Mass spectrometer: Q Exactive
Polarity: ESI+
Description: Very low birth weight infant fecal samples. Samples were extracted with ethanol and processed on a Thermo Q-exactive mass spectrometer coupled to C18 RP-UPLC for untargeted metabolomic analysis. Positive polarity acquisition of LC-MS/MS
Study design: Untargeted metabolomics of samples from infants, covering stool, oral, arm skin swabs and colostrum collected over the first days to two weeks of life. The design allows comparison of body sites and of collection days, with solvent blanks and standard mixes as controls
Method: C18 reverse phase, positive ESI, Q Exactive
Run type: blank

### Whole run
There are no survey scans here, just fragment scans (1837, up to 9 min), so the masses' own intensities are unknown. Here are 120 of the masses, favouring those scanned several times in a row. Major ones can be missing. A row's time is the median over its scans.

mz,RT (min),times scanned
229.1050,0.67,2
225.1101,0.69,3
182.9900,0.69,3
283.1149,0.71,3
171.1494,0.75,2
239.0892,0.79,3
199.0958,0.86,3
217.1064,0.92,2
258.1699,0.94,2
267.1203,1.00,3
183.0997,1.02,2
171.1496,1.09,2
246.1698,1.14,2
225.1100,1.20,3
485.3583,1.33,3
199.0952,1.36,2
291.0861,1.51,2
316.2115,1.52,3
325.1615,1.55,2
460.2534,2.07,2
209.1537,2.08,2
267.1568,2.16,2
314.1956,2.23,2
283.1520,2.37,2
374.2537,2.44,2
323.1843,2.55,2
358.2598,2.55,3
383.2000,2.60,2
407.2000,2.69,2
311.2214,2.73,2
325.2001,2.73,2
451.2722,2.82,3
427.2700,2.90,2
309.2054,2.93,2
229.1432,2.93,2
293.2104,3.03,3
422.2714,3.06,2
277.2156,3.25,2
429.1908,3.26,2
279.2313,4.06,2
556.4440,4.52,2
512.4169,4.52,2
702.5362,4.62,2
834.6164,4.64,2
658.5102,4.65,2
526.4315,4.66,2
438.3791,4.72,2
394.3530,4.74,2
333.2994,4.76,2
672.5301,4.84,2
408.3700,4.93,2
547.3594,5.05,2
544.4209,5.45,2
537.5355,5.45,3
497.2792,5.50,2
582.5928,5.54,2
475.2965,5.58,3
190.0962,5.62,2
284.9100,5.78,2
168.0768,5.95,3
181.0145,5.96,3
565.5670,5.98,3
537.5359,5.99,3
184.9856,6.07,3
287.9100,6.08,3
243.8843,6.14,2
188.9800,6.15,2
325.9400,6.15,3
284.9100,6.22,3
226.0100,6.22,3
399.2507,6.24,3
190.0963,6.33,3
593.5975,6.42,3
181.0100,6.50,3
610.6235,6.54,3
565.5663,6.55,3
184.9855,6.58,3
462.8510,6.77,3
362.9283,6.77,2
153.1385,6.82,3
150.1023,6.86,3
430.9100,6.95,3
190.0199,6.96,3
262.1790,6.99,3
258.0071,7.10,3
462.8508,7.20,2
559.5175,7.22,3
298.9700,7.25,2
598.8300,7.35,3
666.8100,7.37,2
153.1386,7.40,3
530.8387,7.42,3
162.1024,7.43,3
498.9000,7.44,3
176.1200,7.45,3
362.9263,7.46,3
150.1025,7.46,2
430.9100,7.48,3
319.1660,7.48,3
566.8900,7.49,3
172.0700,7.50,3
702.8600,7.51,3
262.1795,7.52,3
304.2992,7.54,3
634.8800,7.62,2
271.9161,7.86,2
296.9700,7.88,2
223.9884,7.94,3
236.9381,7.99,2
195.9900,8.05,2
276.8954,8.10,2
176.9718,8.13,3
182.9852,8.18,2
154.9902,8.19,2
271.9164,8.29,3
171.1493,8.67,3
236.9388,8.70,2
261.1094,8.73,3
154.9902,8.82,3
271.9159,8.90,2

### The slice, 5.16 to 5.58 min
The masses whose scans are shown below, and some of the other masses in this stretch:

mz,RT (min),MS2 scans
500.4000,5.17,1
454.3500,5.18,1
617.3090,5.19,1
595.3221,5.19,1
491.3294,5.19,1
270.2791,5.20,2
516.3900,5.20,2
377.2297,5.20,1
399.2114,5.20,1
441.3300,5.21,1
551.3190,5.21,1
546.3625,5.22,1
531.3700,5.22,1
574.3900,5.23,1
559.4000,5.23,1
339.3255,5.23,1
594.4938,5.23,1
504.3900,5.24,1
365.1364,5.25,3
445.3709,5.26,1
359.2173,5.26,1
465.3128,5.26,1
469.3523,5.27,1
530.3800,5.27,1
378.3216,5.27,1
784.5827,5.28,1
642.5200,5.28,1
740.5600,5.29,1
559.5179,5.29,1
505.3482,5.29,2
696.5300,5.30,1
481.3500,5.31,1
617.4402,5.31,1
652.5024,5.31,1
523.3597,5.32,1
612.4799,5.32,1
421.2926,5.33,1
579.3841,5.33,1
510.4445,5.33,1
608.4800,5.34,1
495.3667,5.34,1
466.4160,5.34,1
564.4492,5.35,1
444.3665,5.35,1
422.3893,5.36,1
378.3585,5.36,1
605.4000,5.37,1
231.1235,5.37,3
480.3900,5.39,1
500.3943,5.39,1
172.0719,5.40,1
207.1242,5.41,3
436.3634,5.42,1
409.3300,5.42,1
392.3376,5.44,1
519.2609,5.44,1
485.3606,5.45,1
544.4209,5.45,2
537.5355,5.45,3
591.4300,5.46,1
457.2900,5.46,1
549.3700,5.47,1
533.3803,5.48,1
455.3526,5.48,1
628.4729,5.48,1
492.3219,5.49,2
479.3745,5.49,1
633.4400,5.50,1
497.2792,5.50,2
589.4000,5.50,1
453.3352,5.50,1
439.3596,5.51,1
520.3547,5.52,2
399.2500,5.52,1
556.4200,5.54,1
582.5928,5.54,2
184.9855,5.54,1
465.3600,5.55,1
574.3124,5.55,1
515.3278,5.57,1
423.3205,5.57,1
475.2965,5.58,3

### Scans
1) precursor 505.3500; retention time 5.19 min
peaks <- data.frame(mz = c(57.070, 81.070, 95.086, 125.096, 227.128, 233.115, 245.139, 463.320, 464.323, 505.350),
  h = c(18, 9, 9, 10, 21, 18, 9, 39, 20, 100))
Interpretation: Ion formula probably C30H49O6+. This scan alone may not settle the call. Confidence 0.54.
Peak assignments:
m/z 505.350 precursor
m/z 245.139 C12H21O5+
m/z 227.128 C12H19O4+
m/z 125.096 C8H13O+
m/z 95.086 C7H11+
m/z 81.070 C6H9+
m/z 57.070 C4H9+

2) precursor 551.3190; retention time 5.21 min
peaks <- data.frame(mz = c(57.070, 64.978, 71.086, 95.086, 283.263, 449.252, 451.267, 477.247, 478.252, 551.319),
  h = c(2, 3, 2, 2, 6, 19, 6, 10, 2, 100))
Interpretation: Ion formula probably C28H48NaO9+. Confidence 0.64.
Peak assignments:
m/z 551.319 precursor
m/z 477.247 C24H38NaO8+
m/z 283.263 C18H35O2+
m/z 95.086 C7H11+
m/z 71.086 C5H11+
m/z 57.070 C4H9+

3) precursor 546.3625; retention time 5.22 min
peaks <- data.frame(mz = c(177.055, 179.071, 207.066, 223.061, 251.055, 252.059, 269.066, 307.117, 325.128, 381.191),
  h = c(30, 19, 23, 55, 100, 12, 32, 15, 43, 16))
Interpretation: C28H52NO9+; most likely C28H48O9 as [M+NH4]+. No structure assigned. Confidence 0.88.
Peak assignments:
m/z 269.066 C12H13O7+
m/z 251.055 C12H11O6+
m/z 223.061 C11H11O5+
m/z 207.066 C11H11O4+
m/z 179.071 C10H11O3+
m/z 177.055 C10H9O3+

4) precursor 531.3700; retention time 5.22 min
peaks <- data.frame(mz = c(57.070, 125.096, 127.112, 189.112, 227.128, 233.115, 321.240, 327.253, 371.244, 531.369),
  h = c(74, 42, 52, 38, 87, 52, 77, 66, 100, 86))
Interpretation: Low-mass fragments fit 57.070 C4H9+.

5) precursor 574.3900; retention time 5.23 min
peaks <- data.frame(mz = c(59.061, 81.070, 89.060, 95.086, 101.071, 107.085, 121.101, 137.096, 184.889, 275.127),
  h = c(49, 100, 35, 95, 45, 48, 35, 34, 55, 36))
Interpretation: Low-mass fragments fit 121.101 C9H13+, 107.085 C8H11+, 101.071 C4H9N2O+, 95.086 C7H11+, 89.060 C4H9O2+, 81.070 C6H9+, 59.061 C2H7N2+. Often a marker: 89.060 (polyethylene glycol unit); isomers are possible.

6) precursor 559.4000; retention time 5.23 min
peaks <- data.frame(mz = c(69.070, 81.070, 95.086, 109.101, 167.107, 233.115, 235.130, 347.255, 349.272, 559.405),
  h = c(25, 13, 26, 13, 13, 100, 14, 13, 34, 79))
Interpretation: Ion formula probably C34H55O6+. Confidence 0.57.
Peak assignments:
m/z 559.405 precursor
m/z 349.272 C22H37O3+
m/z 167.107 C10H15O2+
m/z 109.101 C8H13+
m/z 95.086 C7H11+
m/z 81.070 C6H9+
m/z 69.070 C5H9+

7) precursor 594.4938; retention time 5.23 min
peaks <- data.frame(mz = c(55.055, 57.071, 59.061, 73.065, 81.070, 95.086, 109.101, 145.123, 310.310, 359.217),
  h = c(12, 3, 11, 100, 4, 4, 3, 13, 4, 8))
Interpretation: Ion formula probably C32H68NO8+. Another ion of the same compound would help confirm this. Confidence 0.54.
Peak assignments:
m/z 310.310 C20H40NO+
m/z 145.123 C8H17O2+
m/z 95.086 C7H11+
m/z 73.065 C4H9O+
m/z 55.055 C4H7+

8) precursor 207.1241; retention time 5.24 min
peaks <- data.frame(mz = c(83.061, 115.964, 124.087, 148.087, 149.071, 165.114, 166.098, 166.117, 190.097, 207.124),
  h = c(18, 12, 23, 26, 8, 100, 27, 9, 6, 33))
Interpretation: C10H15N4O+; most likely C10H14N4O as [M+H]+. No structure assigned. Confidence 0.79.
Peak assignments:
m/z 207.124 precursor
m/z 190.097 C10H12N3O+
m/z 166.098 C8H12N3O+
m/z 165.114 C8H13N4+
m/z 149.071 C8H9N2O+
m/z 148.087 C8H10N3+
m/z 124.087 C6H10N3+
m/z 83.061 C4H7N2+

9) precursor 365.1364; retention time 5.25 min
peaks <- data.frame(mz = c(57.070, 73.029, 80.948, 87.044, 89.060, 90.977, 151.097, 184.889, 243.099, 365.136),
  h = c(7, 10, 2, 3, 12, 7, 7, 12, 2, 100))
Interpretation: Tentatively Di(propylene glycol) dibenzoate, CC(COCC(C)OC(=O)c1ccccc1)OC(=O)c1ccccc1 or a related isomer (C20H22O5, [M+Na]+). Another ion of the same compound would help confirm this. Confidence 0.57.
Peak assignments:
m/z 365.136 precursor
m/z 243.099 C13H16NaO3+
m/z 151.097 C6H15O4+
m/z 87.044 C4H7O2+
m/z 73.029 C3H5O2+
m/z 57.070 C4H9+

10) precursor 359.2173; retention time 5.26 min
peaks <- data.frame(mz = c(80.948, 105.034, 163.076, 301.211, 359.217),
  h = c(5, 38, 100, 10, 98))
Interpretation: Candidate ion formulas, none certain: C17H31N2O6+ 0.31.

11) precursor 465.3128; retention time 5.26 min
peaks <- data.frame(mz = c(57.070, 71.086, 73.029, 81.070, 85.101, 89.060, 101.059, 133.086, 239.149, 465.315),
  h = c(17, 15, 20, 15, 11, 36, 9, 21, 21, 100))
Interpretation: Low-mass fragments fit 89.060 C4H9O2+, 85.101 C6H13+, 81.070 C6H9+, 73.029 C3H5O2+, 71.086 C5H11+, 57.070 C4H9+. Often a marker: 89.060 (polyethylene glycol unit); isomers are possible.

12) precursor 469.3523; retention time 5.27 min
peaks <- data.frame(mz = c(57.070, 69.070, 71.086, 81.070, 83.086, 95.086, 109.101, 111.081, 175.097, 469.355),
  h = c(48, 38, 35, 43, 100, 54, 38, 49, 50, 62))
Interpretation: Ion formula probably C27H49O6+. Confidence 0.88.
Peak assignments:
m/z 469.355 precursor
m/z 175.097 C8H15O4+
m/z 111.081 C7H11O+
m/z 109.101 C8H13+
m/z 95.086 C7H11+
m/z 83.086 C6H11+
m/z 81.070 C6H9+
m/z 71.086 C5H11+
m/z 69.070 C5H9+
m/z 57.070 C4H9+

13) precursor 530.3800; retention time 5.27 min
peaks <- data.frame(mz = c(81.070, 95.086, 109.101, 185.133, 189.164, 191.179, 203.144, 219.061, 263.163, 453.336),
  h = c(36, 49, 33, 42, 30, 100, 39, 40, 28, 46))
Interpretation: Ion formula probably C32H52NO5+. This scan alone may not settle the call. Confidence 0.58.
Peak assignments:
m/z 453.336 C30H45O3+
m/z 263.163 C16H23O3+
m/z 203.144 C14H19O+
m/z 191.179 C14H23+
m/z 189.164 C14H21+
m/z 185.133 C14H17+
m/z 109.101 C8H13+
m/z 95.086 C7H11+
m/z 81.070 C6H9+

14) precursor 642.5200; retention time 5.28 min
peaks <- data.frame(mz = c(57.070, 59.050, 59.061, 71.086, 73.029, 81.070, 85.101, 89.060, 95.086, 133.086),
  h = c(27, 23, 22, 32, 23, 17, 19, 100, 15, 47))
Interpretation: C33H72NO10+; most likely C33H68O10 as [M+NH4]+. No structure assigned. This scan alone may not settle the call. Confidence 0.79.
Peak assignments:
m/z 133.086 C6H13O3+
m/z 95.086 C7H11+
m/z 89.060 C4H9O2+
m/z 85.101 C6H13+
m/z 81.070 C6H9+
m/z 73.029 C3H5O2+
m/z 71.086 C5H11+
m/z 59.050 C3H7O+
m/z 57.070 C4H9+
Chance of each structure for C33H68O10 [M+NH4]+:
CCCCCCCCCCCCCCCOCCOCCOCCOCCOCCOCCOCCOCCOCCO, p=0.29
none of these, p=0.71

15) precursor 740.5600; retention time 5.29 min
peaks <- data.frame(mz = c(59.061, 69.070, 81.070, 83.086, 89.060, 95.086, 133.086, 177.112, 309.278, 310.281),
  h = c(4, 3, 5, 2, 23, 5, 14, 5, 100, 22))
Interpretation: Probably PC O-32:1, C40H80NO7P, as [M+Na]+. This scan alone may not settle the call. Confidence 0.79.
Peak assignments:
m/z 95.086 C7H11+
m/z 81.070 C6H9+

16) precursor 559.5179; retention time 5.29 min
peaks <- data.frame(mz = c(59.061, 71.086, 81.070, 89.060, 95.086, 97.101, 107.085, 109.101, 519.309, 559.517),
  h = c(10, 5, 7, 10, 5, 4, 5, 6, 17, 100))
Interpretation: C34H68N2NaO2+; most likely C34H68N2O2 as [M+Na]+. No structure assigned. Another ion of the same compound would help confirm this. Confidence 0.85.
Peak assignments:
m/z 559.517 precursor
m/z 109.101 C8H13+
m/z 107.085 C8H11+
m/z 97.101 C7H13+
m/z 95.086 C7H11+
m/z 81.070 C6H9+
m/z 71.086 C5H11+
m/z 59.061 C2H7N2+

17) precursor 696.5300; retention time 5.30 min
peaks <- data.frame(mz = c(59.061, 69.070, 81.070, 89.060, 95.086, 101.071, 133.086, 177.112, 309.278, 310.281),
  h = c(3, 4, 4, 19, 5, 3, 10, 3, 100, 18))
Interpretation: Tentatively CCCCCCCCC=CCCCCCCCC(=O)OCCOCCOCCOCCOCCOCCOCCOCCOCCO or a related isomer (C36H70O11, [M+NH4]+). Confidence 0.65. Likely class: Fatty Acyls.
Peak assignments:
m/z 309.278 C20H37O2+
m/z 133.086 C6H13O3+
m/z 95.086 C7H11+
m/z 89.060 C4H9O2+

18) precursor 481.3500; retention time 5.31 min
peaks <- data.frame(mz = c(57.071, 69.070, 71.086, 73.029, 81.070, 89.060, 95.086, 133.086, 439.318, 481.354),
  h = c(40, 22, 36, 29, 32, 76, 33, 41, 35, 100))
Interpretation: Ion formula probably C28H49O6+. Possibly formed in the source. Confidence 0.89.
Peak assignments:
m/z 481.354 precursor
m/z 95.086 C7H11+
m/z 81.070 C6H9+
m/z 73.029 C3H5O2+
m/z 71.086 C5H11+
m/z 69.070 C5H9+
m/z 57.071 C4H9+

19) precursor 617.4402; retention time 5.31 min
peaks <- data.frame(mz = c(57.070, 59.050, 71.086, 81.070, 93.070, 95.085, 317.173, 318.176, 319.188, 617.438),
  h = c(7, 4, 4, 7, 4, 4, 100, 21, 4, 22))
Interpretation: Low-mass fragments fit 81.070 C6H9+, 57.070 C4H9+.

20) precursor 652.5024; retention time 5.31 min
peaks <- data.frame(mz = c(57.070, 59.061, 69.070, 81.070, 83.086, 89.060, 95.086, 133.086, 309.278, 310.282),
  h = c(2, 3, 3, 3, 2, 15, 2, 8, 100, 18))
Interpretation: Tentatively CCCCCCCCC=CCCCCCCCC(=O)OCCOCCOCCOCCOCCOCCOCCOCCO or a related isomer (C34H66O10, [M+NH4]+). Confidence 0.59. Likely class: Fatty Acyls.
Peak assignments:
m/z 309.278 C20H37O2+

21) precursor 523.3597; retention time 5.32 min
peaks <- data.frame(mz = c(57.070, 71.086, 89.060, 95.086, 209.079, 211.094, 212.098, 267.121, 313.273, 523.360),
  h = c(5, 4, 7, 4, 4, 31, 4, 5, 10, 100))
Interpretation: Ion formula probably C28H52NaO7+.
Peak assignments:
m/z 523.360 precursor
m/z 313.273 C19H37O3+
m/z 267.121 C12H20NaO5+
m/z 211.094 C9H16NaO4+
m/z 209.079 C9H14NaO4+
m/z 95.086 C7H11+
m/z 71.086 C5H11+
m/z 57.070 C4H9+

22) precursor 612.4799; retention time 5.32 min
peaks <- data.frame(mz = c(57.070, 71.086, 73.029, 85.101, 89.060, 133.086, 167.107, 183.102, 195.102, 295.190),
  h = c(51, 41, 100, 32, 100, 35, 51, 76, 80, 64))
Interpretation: Candidate ion formulas, none certain: C35H66NO7+ 0.10. Low-mass fragments fit 89.060 C4H9O2+, 85.101 C6H13+, 73.029 C3H5O2+, 71.086 C5H11+, 57.070 C4H9+. Often a marker: 89.060 (polyethylene glycol unit); isomers are possible.

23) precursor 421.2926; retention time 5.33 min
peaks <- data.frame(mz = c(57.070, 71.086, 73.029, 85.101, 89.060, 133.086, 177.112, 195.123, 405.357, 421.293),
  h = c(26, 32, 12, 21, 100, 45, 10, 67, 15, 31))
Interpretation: Ion formula probably C23H42NaO5+. Confidence 0.76.
Peak assignments:
m/z 421.293 precursor
m/z 195.123 C8H19O5+
m/z 85.101 C6H13+
m/z 73.029 C3H5O2+
m/z 71.086 C5H11+
m/z 57.070 C4H9+

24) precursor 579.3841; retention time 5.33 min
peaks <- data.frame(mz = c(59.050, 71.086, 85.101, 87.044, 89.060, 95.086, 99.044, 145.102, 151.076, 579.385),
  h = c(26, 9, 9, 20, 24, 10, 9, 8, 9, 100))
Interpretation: Ion formula probably C31H56NaO8+. This scan alone may not settle the call. Confidence 0.60.
Peak assignments:
m/z 579.385 precursor
m/z 151.076 C9H11O2+
m/z 145.102 C11H13+
m/z 99.044 C5H7O2+
m/z 95.086 C7H11+
m/z 87.044 C4H7O2+
m/z 85.101 C6H13+
m/z 71.086 C5H11+
m/z 59.050 C3H7O+

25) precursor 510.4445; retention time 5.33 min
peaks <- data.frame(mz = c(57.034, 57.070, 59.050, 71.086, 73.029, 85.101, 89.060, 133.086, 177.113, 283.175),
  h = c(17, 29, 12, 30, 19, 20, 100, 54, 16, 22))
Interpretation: Low-mass fragments fit 89.060 C4H9O2+, 85.101 C6H13+, 73.029 C3H5O2+, 71.086 C5H11+, 59.050 C3H7O+, 57.070 C4H9+, 57.034 C3H5O+. Often a marker: 89.060 (polyethylene glycol unit); isomers are possible.

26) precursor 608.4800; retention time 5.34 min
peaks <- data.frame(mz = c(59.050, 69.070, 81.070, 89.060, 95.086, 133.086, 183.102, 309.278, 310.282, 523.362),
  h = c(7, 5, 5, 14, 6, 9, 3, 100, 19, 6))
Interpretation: Low-mass fragments fit 95.086 C7H11+, 89.060 C4H9O2+, 59.050 C3H7O+.

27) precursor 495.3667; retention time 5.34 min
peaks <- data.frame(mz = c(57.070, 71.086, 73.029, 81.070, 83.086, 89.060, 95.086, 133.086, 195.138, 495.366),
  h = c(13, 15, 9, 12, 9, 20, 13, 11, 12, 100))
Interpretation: Ion formula probably C27H52NaO6+.
Peak assignments:
m/z 495.366 precursor
m/z 195.138 C12H19O2+
m/z 95.086 C7H11+
m/z 83.086 C6H11+
m/z 81.070 C6H9+
m/z 73.029 C3H5O2+
m/z 71.086 C5H11+
m/z 57.070 C4H9+

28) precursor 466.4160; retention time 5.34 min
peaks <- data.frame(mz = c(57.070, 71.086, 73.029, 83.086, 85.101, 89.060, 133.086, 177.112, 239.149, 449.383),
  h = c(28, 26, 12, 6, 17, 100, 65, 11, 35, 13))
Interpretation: Low-mass fragments fit 89.060 C4H9O2+, 85.101 C6H13+, 83.086 C6H11+, 73.029 C3H5O2+, 71.086 C5H11+, 57.070 C4H9+. Often a marker: 89.060 (polyethylene glycol unit); isomers are possible.

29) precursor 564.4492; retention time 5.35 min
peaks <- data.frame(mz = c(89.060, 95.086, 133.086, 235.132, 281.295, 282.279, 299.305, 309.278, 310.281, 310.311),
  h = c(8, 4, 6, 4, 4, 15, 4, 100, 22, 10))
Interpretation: Tentatively CCCCCCCCC=CCCCCCCCC(=O)OCCOCCOCCOCCOCCOCCO or a related isomer (C30H58O8, [M+NH4]+). Confidence 0.67.
Peak assignments:
m/z 310.311 C20H40NO+
m/z 309.278 C20H37O2+
m/z 282.279 C18H36NO+
m/z 95.086 C7H11+

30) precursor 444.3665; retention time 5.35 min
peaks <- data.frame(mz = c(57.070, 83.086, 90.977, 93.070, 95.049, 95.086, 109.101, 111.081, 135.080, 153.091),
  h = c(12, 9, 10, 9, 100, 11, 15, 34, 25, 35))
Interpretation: Ion formula probably C25H50NO5+. Confidence 0.69.
Peak assignments:
m/z 153.091 C9H13O2+
m/z 135.080 C9H11O+
m/z 111.081 C7H11O+
m/z 109.101 C8H13+
m/z 95.086 C7H11+
m/z 95.049 C6H7O+
m/z 93.070 C7H9+
m/z 83.086 C6H11+
m/z 57.070 C4H9+

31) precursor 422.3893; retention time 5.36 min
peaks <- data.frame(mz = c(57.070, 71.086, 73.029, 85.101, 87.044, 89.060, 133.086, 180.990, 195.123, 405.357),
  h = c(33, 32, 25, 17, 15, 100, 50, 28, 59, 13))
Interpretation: Low-mass fragments fit 89.060 C4H9O2+, 87.044 C4H7O2+, 85.101 C6H13+, 73.029 C3H5O2+, 71.086 C5H11+, 57.070 C4H9+. Often a marker: 89.060 (polyethylene glycol unit); isomers are possible.

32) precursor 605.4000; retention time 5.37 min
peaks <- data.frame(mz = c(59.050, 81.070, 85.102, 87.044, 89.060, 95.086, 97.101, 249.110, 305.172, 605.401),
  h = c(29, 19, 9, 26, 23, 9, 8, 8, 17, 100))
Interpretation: Ion formula probably C33H58NaO8+. This scan alone may not settle the call. Confidence 0.71.
Peak assignments:
m/z 605.401 precursor
m/z 305.172 C16H26NaO4+
m/z 249.110 C12H18NaO4+
m/z 97.101 C7H13+
m/z 95.086 C7H11+
m/z 87.044 C4H7O2+
m/z 85.102 C6H13+
m/z 81.070 C6H9+
m/z 59.050 C3H7O+

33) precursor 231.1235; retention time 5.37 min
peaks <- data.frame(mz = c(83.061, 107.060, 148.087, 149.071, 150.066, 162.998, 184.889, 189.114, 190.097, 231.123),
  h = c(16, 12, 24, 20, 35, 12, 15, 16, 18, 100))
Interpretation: Ion formula probably C12H15N4O+. Confidence 0.64.
Peak assignments:
m/z 231.123 precursor
m/z 190.097 C10H12N3O+
m/z 189.114 C10H13N4+
m/z 150.066 C7H8N3O+
m/z 149.071 C8H9N2O+
m/z 148.087 C8H10N3+
m/z 107.060 C6H7N2+
m/z 83.061 C4H7N2+

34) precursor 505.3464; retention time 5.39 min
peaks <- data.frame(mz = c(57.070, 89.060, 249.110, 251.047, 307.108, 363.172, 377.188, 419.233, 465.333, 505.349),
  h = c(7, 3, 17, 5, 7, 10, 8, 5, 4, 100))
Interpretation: Low-mass fragments fit 89.060 C4H9O2+, 57.070 C4H9+. Often a marker: 89.060 (polyethylene glycol unit); isomers are possible.

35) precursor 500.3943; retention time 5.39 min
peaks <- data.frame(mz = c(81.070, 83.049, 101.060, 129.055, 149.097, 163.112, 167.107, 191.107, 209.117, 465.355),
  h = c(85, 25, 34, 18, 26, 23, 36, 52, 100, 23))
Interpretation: C28H54NO6+; most likely C28H50O6 as [M+NH4]+. No structure assigned. This scan alone may not settle the call. Confidence 0.83.
Peak assignments:
m/z 465.355 C28H49O5+
m/z 209.117 C12H17O3+
m/z 191.107 C12H15O2+
m/z 167.107 C10H15O2+
m/z 163.112 C11H15O+
m/z 149.097 C10H13O+
m/z 129.055 C6H9O3+
m/z 101.060 C5H9O2+
m/z 83.049 C5H7O+
m/z 81.070 C6H9+

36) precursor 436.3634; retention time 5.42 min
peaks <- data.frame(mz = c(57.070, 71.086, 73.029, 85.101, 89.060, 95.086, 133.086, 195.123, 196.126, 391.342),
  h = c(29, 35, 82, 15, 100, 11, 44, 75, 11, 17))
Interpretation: C23H50NO6+; most likely C23H46O6 as [M+NH4]+. No structure assigned. Confidence 0.89.
Peak assignments:
m/z 391.342 C22H47O5+
m/z 195.123 C8H19O5+
m/z 95.086 C7H11+
m/z 85.101 C6H13+
m/z 73.029 C3H5O2+
m/z 71.086 C5H11+
m/z 57.070 C4H9+
Chance of each structure for C23H46O6 [M+NH4]+:
CCCCCCCCCCCCCCOCCOCCOCCOCCOC=O (in silico), p=0.21
none of these, p=0.79

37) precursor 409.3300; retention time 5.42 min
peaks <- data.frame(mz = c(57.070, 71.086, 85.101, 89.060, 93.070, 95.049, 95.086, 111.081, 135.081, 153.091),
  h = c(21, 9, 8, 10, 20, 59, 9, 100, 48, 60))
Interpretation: C25H45O4+; most likely C25H44O4 as [M+H]+. No structure assigned. Confidence 0.76.
Peak assignments:
m/z 153.091 C9H13O2+
m/z 135.081 C9H11O+
m/z 111.081 C7H11O+
m/z 95.086 C7H11+
m/z 95.049 C6H7O+
m/z 93.070 C7H9+
m/z 85.101 C6H13+
m/z 71.086 C5H11+
m/z 57.070 C4H9+

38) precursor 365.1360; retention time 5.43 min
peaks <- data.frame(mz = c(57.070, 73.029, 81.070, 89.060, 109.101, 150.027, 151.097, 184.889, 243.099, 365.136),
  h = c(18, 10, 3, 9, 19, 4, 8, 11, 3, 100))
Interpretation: Ion formula probably C20H22NaO5+. Confidence 0.51.
Peak assignments:
m/z 365.136 precursor
m/z 243.099 C13H16NaO3+
m/z 151.097 C6H15O4+
m/z 109.101 C8H13+
m/z 81.070 C6H9+
m/z 73.029 C3H5O2+
m/z 57.070 C4H9+
Chance of each structure for C20H22O5 [M+Na]+:
Di(propylene glycol) dibenzoate, CC(COCC(C)OC(=O)c1ccccc1)OC(=O)c1ccccc1, p=0.07
3-(3-benzoyloxypropoxy)propyl benzoate, O=C(OCCCOCCCOC(=O)c1ccccc1)c1ccccc1, p=0.03
none of these, p=0.90

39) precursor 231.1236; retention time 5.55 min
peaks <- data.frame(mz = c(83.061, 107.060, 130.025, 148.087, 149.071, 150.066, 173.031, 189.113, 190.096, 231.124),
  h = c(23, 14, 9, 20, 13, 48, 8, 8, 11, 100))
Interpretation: C12H15N4O+; most likely C12H14N4O as [M+H]+. No structure assigned. This scan alone may not settle the call. Confidence 0.88.
Peak assignments:
m/z 231.124 precursor
m/z 190.096 C10H12N3O+
m/z 189.113 C10H13N4+
m/z 150.066 C7H8N3O+
m/z 149.071 C8H9N2O+
m/z 148.087 C8H10N3+
m/z 107.060 C6H7N2+
m/z 83.061 C4H7N2+

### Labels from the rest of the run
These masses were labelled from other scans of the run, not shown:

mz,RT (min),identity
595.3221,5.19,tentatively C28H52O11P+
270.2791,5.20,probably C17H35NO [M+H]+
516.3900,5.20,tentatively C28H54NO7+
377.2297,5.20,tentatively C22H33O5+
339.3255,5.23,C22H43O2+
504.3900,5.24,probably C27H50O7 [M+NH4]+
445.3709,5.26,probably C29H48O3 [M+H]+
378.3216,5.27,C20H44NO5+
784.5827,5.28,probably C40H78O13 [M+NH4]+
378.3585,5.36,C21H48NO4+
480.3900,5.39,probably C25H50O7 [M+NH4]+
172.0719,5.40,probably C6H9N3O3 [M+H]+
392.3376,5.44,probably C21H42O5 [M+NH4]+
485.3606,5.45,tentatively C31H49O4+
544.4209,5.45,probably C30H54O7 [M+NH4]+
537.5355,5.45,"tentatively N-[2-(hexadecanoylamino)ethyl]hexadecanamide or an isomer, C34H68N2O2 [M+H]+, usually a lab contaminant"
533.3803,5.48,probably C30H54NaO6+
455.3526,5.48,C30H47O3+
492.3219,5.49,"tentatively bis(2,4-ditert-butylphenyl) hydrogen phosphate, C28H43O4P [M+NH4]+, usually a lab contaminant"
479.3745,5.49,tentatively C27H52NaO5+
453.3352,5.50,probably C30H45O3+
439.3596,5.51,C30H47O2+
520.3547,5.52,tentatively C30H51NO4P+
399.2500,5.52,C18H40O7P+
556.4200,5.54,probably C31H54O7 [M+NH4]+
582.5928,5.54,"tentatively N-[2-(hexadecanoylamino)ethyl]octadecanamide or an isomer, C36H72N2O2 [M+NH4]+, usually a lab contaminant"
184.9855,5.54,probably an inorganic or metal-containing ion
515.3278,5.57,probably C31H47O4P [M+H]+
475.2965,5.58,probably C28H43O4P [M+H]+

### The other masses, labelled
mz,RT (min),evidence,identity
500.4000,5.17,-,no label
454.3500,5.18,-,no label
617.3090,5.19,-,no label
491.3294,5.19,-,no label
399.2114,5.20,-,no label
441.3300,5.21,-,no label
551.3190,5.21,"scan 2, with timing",probably [M+Na]+ of the molecule that gives 546.3625 (C28H48O9)
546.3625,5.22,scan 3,probably C28H48O9 [M+NH4]+
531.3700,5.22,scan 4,no label
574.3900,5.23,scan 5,no label
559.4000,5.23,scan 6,tentatively C34H55O6+
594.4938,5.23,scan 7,tentatively C32H68NO8+
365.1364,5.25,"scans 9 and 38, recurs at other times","tentatively Di(propylene glycol) dibenzoate or an isomer, C20H22O5 [M+Na]+, usually a lab contaminant (perhaps background, or a peak's tail)"
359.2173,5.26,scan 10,no label
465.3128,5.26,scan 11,no label
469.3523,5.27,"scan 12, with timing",probably [M+H-H2O]+ of the molecule that gives 504.3900 (C27H50O7)
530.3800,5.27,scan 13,tentatively C32H52NO5+
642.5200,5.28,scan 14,probably C33H68O10 [M+NH4]+
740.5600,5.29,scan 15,"likely PC O-32:1, C40H80NO7P [M+Na]+"
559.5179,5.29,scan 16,probably C34H68N2O2 [M+Na]+
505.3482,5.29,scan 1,tentatively C30H49O6+
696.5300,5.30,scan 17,"tentatively CCCCCCCCC=CCCCCCCCC(=O)OCCOCCOCCOCCOCCOCCOCCOCCOCCO or an isomer, C36H70O11 [M+NH4]+, usually a lab contaminant"
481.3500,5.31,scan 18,tentatively C28H49O6+
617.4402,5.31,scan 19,no label
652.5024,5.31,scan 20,"tentatively CCCCCCCCC=CCCCCCCCC(=O)OCCOCCOCCOCCOCCOCCOCCOCCO or an isomer, C34H66O10 [M+NH4]+, usually a lab contaminant"
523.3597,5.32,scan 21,tentatively C28H52NaO7+
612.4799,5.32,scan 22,no label
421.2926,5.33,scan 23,tentatively C23H42NaO5+
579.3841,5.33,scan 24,tentatively C31H56NaO8+
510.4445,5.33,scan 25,no label
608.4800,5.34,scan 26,no label
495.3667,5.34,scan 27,tentatively C27H52NaO6+
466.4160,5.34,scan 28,no label
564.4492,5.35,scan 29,"tentatively CCCCCCCCC=CCCCCCCCC(=O)OCCOCCOCCOCCOCCOCCO or an isomer, C30H58O8 [M+NH4]+, usually a lab contaminant"
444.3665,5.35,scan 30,tentatively C25H50NO5+
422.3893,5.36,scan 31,no label
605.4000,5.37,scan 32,tentatively C33H58NaO8+
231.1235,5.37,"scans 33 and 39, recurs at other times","probably C12H14N4O [M+H]+ (perhaps background, or a peak's tail)"
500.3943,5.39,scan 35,probably C28H50O6 [M+NH4]+
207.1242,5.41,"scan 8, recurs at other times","probably C10H14N4O [M+H]+ (perhaps background, or a peak's tail)"
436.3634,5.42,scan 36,probably C23H46O6 [M+NH4]+
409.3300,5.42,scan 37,probably C25H44O4 [M+H]+
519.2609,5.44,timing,"probably [M+2Na-H]+ of the molecule that gives 492.3219 (C28H43O4P), usually a lab contaminant"
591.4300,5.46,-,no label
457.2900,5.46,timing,probably [M+K]+ of the molecule that gives 436.3634 (C23H46O6)
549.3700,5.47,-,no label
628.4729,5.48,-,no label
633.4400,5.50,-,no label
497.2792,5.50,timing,"probably [M+Na]+ of the molecule that gives 492.3219 (C28H43O4P), usually a lab contaminant"
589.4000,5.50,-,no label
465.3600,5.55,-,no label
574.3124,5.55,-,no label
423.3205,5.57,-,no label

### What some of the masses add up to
- At 5.22 min, 2 masses probably come from one molecule, C28H48O9: 546.3625 [M+NH4]+ and 551.3190 [M+Na]+.
- At 5.24 min, 2 masses probably come from one molecule, C27H50O7: 504.3900 [M+NH4]+ and 469.3523 [M+H-H2O]+.
- At 5.42 min, 2 masses probably come from one molecule, C23H46O6: 436.3634 [M+NH4]+ and 457.2900 [M+K]+.
- At 5.49 min, 3 masses probably come from one molecule, tentatively bis(2,4-ditert-butylphenyl) hydrogen phosphate (C28H43O4P), usually a lab contaminant: 492.3219 [M+NH4]+, 497.2792 [M+Na]+ and 519.2609 [M+2Na-H]+.